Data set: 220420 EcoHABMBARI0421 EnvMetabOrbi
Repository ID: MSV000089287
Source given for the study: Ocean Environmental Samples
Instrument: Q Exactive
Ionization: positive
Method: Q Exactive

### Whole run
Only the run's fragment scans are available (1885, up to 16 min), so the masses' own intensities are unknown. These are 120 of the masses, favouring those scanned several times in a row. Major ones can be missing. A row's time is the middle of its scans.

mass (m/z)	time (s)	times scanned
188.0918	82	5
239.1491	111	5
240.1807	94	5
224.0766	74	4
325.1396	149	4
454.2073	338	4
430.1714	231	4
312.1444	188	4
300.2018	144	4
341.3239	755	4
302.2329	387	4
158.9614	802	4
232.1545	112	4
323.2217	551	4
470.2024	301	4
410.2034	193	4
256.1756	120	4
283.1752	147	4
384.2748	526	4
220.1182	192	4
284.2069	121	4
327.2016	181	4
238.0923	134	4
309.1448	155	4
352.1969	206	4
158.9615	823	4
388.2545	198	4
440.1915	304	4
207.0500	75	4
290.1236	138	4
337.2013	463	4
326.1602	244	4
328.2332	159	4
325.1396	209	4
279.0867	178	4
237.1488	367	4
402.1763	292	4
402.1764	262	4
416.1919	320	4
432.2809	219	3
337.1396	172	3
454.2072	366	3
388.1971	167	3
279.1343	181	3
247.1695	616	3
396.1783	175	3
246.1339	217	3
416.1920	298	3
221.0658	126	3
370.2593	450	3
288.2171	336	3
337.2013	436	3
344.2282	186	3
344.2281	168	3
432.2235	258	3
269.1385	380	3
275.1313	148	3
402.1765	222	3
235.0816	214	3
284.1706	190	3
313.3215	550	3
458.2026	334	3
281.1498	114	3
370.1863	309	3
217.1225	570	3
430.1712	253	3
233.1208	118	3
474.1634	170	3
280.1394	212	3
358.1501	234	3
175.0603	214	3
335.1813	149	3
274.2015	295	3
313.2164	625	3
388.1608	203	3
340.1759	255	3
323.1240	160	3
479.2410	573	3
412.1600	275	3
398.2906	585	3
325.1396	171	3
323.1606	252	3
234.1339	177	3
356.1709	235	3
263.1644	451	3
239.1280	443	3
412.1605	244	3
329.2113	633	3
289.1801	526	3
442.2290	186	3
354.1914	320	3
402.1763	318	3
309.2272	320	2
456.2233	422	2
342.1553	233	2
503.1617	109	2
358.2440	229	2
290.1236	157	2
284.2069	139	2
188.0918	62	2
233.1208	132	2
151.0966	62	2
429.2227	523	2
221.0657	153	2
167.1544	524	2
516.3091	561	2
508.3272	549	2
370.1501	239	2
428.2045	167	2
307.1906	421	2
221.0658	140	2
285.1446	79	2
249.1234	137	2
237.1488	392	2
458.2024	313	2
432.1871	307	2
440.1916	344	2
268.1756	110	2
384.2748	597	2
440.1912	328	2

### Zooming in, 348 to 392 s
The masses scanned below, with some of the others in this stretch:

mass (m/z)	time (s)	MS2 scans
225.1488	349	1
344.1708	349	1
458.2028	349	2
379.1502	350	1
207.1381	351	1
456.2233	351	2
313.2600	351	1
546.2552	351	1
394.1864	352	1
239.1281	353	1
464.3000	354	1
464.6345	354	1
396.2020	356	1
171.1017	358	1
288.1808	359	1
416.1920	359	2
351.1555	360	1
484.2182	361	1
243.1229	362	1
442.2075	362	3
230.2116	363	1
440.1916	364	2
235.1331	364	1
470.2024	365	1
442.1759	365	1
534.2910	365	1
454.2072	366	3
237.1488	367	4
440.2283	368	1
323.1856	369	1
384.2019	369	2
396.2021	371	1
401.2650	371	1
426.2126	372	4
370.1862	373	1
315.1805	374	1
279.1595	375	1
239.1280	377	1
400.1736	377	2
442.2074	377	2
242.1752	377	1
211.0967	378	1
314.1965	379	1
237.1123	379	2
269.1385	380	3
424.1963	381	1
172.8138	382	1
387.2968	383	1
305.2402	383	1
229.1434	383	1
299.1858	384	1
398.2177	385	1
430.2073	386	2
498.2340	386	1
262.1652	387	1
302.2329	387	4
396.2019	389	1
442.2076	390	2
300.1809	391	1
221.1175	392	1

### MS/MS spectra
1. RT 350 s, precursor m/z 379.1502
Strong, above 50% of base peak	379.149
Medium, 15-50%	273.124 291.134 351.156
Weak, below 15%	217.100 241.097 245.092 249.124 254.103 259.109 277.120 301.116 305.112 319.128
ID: Ion formula probably C18H23N2O7+. Estimated probability 0.89.
Peak assignments: 379.149 = precursor | 351.156 = C17H23N2O6+ | 319.128 = C16H19N2O5+ | 301.116 = C13H19NO7+• | 291.134 = C15H19N2O4+ | 277.120 = C14H17N2O4+ | 273.124 = C15H17N2O3+ | 259.109 = C14H15N2O3+ | 254.103 = C12H16NO5+ | 249.124 = C13H17N2O3+ | 245.092 = C13H13N2O3+ | 241.097 = C14H13N2O2+

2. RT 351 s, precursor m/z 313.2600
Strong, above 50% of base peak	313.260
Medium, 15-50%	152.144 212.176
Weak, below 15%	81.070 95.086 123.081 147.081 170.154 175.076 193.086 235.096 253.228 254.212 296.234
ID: C16H33N4O2+; most likely C16H32N4O2 as [M+H]+. No structure assigned. A better scan would help confirm this. Estimated probability 0.89.
Peak assignments: 313.260 = precursor | 296.234 = C16H30N3O2+ | 254.212 = C15H28NO2+ | 253.228 = C15H29N2O+ | 212.176 = C11H22N3O+ | 170.154 = C10H20NO+ | 152.144 = C10H18N+ | 147.081 = C10H11O+ | 123.081 = C8H11O+ | 95.086 = C7H11+ | 81.070 = C6H9+

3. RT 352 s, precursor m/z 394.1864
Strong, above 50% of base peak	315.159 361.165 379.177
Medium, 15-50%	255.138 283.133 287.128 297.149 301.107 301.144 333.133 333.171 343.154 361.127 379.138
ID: Ion formula probably C20H28NO7+. Estimated probability 0.80.
Peak assignments: 333.171 = C19H25O5+ | 333.133 = C18H21O6+ | 315.159 = C19H23O4+ | 301.144 = C18H21O4+ | 301.107 = C17H17O5+ | 297.149 = C19H21O3+ | 287.128 = C17H19O4+ | 283.133 = C18H19O3+ | 255.138 = C17H19O2+

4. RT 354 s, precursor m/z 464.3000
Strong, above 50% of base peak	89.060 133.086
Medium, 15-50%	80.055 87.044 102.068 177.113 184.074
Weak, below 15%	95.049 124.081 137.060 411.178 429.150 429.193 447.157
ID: Small ions: 137.060 C8H9O2+, 133.086 C6H13O3+, 95.049 C6H7O+, 89.060 C4H9O2+, 87.044 C4H7O2+. Often a marker: 133.086 (polyethylene glycol unit), 89.060 (polyethylene glycol unit); isomers are possible.

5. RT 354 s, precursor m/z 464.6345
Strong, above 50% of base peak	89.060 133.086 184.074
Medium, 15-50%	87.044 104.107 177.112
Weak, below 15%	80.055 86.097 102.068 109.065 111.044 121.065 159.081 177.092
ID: Small ions: 133.086 C6H13O3+, 121.065 C8H9O+, 111.044 C6H7O2+, 109.065 C7H9O+, 104.107 C5H14NO+, 89.060 C4H9O2+, 87.044 C4H7O2+, 86.097 C5H12N+. Often a marker: 133.086 (polyethylene glycol unit), 104.107 (choline), 89.060 (polyethylene glycol unit); isomers are possible.

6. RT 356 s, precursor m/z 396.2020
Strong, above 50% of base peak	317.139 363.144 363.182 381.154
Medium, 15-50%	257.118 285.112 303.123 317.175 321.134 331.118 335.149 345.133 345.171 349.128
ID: C20H30NO7+; most likely C20H26O7 as [M+NH4]+. No structure assigned. Estimated probability 0.85.
Peak assignments: 335.149 = C18H23O6+ | 321.134 = C17H21O6+ | 317.175 = C19H25O4+ | 317.139 = C18H21O5+ | 303.123 = C17H19O5+ | 285.112 = C17H17O4+

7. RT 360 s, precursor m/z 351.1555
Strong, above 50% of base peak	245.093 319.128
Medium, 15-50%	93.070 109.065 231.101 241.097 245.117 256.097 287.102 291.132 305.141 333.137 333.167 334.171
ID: Small ions: 109.065 C7H9O+, 93.070 C7H9+.

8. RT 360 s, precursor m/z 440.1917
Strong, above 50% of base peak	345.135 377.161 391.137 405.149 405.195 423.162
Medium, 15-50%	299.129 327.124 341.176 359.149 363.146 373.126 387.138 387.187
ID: Composition C21H30NO9+; not identified further.

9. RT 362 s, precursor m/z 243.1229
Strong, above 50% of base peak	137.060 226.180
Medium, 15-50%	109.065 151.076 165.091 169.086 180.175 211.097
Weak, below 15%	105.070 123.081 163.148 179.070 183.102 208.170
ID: C12H19O5+; most likely C12H18O5 as [M+H]+. No structure assigned. Estimated probability 0.90.
Peak assignments: 211.097 = C11H15O4+ | 183.102 = C10H15O3+ | 179.070 = C10H11O3+ | 169.086 = C9H13O3+ | 165.091 = C10H13O2+ | 151.076 = C9H11O2+ | 137.060 = C8H9O2+ | 123.081 = C8H11O+ | 109.065 = C7H9O+ | 105.070 = C8H9+

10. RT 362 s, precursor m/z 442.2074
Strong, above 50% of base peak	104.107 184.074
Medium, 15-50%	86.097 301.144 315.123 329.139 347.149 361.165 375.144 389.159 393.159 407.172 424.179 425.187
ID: Small ions: 104.107 C5H14NO+, 86.097 C5H12N+. Often a marker: 104.107 (choline); isomers are possible. Tentative formulas, best first: C21H32NO9+, score 0.37.

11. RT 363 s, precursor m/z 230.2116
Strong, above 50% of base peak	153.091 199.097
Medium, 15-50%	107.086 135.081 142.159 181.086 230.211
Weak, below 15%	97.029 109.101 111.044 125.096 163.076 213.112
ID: Small ions: 142.159 C9H20N+.

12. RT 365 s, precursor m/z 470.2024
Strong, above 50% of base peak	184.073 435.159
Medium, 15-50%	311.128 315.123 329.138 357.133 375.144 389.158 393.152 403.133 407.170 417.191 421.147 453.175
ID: Precursor loses NH3 to 453.175.

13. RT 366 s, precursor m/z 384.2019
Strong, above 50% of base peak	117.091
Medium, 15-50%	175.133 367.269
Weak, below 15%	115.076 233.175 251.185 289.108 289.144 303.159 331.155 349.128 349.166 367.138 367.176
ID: C19H30NO7+; most likely C19H26O7 as [M+NH4]+. No structure assigned. Estimated probability 0.88.
Peak assignments: 367.176 = C19H27O7+ | 349.166 = C19H25O6+ | 331.155 = C19H23O5+ | 303.159 = C18H23O4+ | 289.144 = C17H21O4+ | 289.108 = C16H17O5+ | 233.175 = C12H25O4+ | 175.133 = C9H19O3+ | 117.091 = C6H13O2+ | 115.076 = C6H11O2+

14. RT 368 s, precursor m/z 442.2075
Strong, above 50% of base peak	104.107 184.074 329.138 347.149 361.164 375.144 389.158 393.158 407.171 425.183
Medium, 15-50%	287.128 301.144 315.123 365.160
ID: Precursor loses H2O + NH3 to 407.171. Tentative formulas, best first: C21H32NO9+, score 0.85. Under C21H32NO9+: assigned ions: 407.171 C21H27O8+, 375.144 C20H23O7+, 365.160 C19H25O7+, 347.149 C19H23O6+, 329.138 C19H21O5+, 315.123 C18H19O5+, 301.144 C18H21O4+.

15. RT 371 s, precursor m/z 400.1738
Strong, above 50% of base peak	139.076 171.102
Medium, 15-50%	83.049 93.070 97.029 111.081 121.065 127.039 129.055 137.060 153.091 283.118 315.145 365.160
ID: Tentative formulas, best first: C15H31NO9P+, score 0.52; C20H27NNaO6+, score 0.09. Under C15H31NO9P+: assigned ions: 283.118 C14H19O6+, 171.102 C9H15O3+, 153.091 C9H13O2+, 139.076 C8H11O2+, 137.060 C8H9O2+, 129.055 C6H9O3+, 127.039 C6H7O3+, 121.065 C8H9O+, 111.081 C7H11O+, 97.029 C5H5O2+, 93.070 C7H9+, 83.049 C5H7O+.

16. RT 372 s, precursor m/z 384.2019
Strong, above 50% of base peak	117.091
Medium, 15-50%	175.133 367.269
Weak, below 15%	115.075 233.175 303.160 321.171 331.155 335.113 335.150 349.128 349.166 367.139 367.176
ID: C19H30NO7+; most likely C19H26O7 as [M+NH4]+. No structure assigned. Estimated probability 0.87.
Peak assignments: 367.176 = C19H27O7+ | 349.166 = C19H25O6+ | 335.150 = C18H23O6+ | 331.155 = C19H23O5+ | 321.171 = C18H25O5+ | 303.160 = C18H23O4+ | 233.175 = C12H25O4+ | 175.133 = C9H19O3+ | 117.091 = C6H13O2+ | 115.075 = C6H11O2+

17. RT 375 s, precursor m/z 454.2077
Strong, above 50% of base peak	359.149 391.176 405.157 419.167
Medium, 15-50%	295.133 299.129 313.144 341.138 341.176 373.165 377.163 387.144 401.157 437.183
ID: C22H32NO9+; most likely C22H28O9 as [M+NH4]+. No structure assigned. Estimated probability 0.96.
Peak assignments: 391.176 = C21H27O7+ | 387.144 = C21H23O7+ | 373.165 = C21H25O6+ | 359.149 = C20H23O6+ | 341.176 = C21H25O4+ | 341.138 = C20H21O5+ | 313.144 = C19H21O4+ | 295.133 = C19H19O3+

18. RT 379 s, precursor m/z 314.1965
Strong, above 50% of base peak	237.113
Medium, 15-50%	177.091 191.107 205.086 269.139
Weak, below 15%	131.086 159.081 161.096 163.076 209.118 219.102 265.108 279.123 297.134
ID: C16H28NO5+; most likely C16H24O5 as [M+NH4]+. No structure assigned. Estimated probability 0.72.
Peak assignments: 269.139 = C14H21O5+ | 237.113 = C13H17O4+ | 219.102 = C13H15O3+ | 209.118 = C12H17O3+ | 163.076 = C10H11O2+ | 161.096 = C11H13O+ | 159.081 = C11H11O+ | 131.086 = C10H11+

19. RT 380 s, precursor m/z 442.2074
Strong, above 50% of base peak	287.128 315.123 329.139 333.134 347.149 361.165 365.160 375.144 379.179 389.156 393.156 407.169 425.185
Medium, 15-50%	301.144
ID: C21H32NO9+; most likely C21H28O9 as [M+NH4]+. No structure assigned. Estimated probability 0.97.
Peak assignments: 393.156 = C20H25O8+ | 375.144 = C20H23O7+ | 365.160 = C19H25O7+ | 361.165 = C20H25O6+ | 347.149 = C19H23O6+ | 333.134 = C18H21O6+ | 329.139 = C19H21O5+ | 315.123 = C18H19O5+ | 301.144 = C18H21O4+

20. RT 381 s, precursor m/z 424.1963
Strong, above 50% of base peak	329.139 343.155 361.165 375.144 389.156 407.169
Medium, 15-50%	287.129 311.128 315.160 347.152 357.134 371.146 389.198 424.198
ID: Composition C21H30NO8+; not identified further. Estimated probability 1.00.
Peak assignments: 424.198 = precursor | 375.144 = C20H23O7+ | 361.165 = C20H25O6+ | 357.134 = C20H21O6+ | 343.155 = C20H23O5+ | 329.139 = C19H21O5+ | 315.160 = C19H23O4+ | 311.128 = C19H19O4+ | 287.129 = C17H19O4+

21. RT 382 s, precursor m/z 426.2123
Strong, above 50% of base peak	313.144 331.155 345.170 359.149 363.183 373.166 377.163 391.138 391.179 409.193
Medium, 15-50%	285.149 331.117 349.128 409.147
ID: C21H32NO8+; most likely C21H28O8 as [M+NH4]+. No structure assigned. Estimated probability 0.95.
Peak assignments: 373.166 = C21H25O6+ | 359.149 = C20H23O6+ | 349.128 = C18H21O7+ | 345.170 = C20H25O5+ | 331.155 = C19H23O5+ | 331.117 = C18H19O6+ | 313.144 = C19H21O4+ | 285.149 = C18H21O3+

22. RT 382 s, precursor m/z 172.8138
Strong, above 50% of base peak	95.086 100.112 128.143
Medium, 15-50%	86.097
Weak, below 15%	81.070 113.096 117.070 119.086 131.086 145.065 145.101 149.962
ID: No confident match or formula.

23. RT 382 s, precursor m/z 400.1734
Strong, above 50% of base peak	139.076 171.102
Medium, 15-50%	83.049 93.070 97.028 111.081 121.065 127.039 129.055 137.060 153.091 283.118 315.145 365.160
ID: Ion formula probably C20H27NNaO6+. Another ion of the same compound would help confirm this. Estimated probability 0.67.
Peak assignments: 315.145 = C16H22NNaO4+• | 283.118 = C14H19O6+ | 171.102 = C9H15O3+ | 153.091 = C9H13O2+ | 139.076 = C8H11O2+ | 137.060 = C8H9O2+ | 129.055 = C6H9O3+ | 127.039 = C6H7O3+ | 121.065 = C8H9O+ | 111.081 = C7H11O+ | 97.028 = C5H5O2+ | 93.070 = C7H9+ | 83.049 = C5H7O+

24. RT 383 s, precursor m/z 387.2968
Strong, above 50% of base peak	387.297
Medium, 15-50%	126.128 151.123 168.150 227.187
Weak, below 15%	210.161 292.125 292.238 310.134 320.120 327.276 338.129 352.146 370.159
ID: Precursor loses C2H4O2 to 327.276. Small ions: 168.150 C9H18N3+, 151.123 C9H15N2+, 126.128 C8H16N+. Tentative formulas, best first: C19H39N4O4+, score 0.10.

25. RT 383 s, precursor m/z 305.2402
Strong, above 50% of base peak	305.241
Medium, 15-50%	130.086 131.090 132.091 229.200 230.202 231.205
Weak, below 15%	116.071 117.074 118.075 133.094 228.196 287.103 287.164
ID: No confident match or formula.

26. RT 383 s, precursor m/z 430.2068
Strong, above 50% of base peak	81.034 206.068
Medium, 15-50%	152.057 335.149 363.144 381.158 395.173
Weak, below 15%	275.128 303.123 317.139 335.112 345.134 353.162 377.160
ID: C20H32NO9+; most likely C20H28O9 as [M+NH4]+. No structure assigned. A better scan would help confirm this. Estimated probability 0.87.
Peak assignments: 377.160 = C20H25O7+ | 363.144 = C19H23O7+ | 345.134 = C19H21O6+ | 335.149 = C18H23O6+ | 335.112 = C17H19O7+ | 317.139 = C18H21O5+ | 303.123 = C17H19O5+ | 81.034 = C5H5O+

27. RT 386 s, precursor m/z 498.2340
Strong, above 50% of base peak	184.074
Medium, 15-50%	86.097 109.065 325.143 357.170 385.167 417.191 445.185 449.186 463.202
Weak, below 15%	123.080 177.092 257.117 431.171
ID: Small ions: 123.080 C8H11O+, 109.065 C7H9O+, 86.097 C5H12N+.

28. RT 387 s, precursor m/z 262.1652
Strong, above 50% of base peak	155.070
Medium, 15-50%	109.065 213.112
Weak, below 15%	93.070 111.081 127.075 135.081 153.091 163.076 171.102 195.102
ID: C12H24NO5+; most likely C12H20O5 as [M+NH4]+. No structure assigned. Much of the strong signal is not assigned to this ion.

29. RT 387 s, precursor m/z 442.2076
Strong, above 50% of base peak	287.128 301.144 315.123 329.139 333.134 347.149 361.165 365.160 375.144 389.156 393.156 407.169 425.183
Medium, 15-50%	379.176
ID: C21H32NO9+; most likely C21H28O9 as [M+NH4]+. No structure assigned. Estimated probability 0.97.
Peak assignments: 379.176 = C20H27O7+ | 375.144 = C20H23O7+ | 365.160 = C19H25O7+ | 361.165 = C20H25O6+ | 347.149 = C19H23O6+ | 333.134 = C18H21O6+ | 329.139 = C19H21O5+ | 315.123 = C18H19O5+ | 301.144 = C18H21O4+

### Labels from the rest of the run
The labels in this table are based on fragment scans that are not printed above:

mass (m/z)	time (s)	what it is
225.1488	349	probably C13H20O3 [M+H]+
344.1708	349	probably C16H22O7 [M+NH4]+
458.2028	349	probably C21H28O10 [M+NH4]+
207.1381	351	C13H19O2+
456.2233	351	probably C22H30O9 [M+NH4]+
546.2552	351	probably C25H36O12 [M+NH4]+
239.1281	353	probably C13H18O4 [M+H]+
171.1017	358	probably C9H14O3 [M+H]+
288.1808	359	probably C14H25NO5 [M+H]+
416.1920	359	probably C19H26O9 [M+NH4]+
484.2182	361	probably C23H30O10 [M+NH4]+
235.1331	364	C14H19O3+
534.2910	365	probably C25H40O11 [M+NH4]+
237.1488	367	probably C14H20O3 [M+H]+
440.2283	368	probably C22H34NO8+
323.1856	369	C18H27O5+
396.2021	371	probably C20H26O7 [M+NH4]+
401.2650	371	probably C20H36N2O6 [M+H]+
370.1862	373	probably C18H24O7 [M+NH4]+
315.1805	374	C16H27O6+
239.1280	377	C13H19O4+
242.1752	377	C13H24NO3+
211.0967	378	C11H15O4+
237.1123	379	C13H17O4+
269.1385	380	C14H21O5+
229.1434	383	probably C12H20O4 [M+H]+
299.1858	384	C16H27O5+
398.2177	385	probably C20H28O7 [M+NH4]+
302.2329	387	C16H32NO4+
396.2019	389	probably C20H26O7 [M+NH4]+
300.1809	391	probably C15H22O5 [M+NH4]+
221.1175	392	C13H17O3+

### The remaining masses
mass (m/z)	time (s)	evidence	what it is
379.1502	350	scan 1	tentatively C18H23N2O7+
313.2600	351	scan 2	probably C16H32N4O2 [M+H]+
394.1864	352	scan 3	tentatively C20H28NO7+
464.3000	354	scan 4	unknown
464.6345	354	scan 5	unknown
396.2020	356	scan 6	probably C20H26O7 [M+NH4]+
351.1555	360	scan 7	unknown
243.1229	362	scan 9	probably C12H18O5 [M+H]+
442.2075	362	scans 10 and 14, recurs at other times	unknown (perhaps background, or a peak's tail)
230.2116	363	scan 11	unknown
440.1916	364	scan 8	probably C21H30NO9+
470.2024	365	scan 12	unknown
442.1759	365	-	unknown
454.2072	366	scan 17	probably C22H28O9 [M+NH4]+
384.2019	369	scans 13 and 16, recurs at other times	probably C19H26O7 [M+NH4]+ (perhaps background, or a peak's tail)
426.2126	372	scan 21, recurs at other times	probably C21H28O8 [M+NH4]+ (perhaps background, or a peak's tail)
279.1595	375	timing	probably [M+H-H2O]+ of the molecule that gives 314.1965 (C16H24O5)
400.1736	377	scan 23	tentatively C20H27NNaO6+
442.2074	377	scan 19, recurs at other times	probably C21H28O9 [M+NH4]+ (perhaps background, or a peak's tail)
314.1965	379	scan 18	probably C16H24O5 [M+NH4]+
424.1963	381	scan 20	C21H30NO8+
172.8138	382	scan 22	unknown
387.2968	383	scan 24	unknown
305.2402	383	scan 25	unknown
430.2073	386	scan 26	probably C20H28O9 [M+NH4]+
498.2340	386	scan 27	unknown
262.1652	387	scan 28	probably C12H20O5 [M+NH4]+ (the spectrum may be mixed)
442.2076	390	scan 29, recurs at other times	probably C21H28O9 [M+NH4]+ (perhaps background, or a peak's tail)

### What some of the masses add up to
- At 379 s, 2 masses probably come from one molecule, C16H24O5: 314.1965 [M+NH4]+ and 279.1595 [M+H-H2O]+.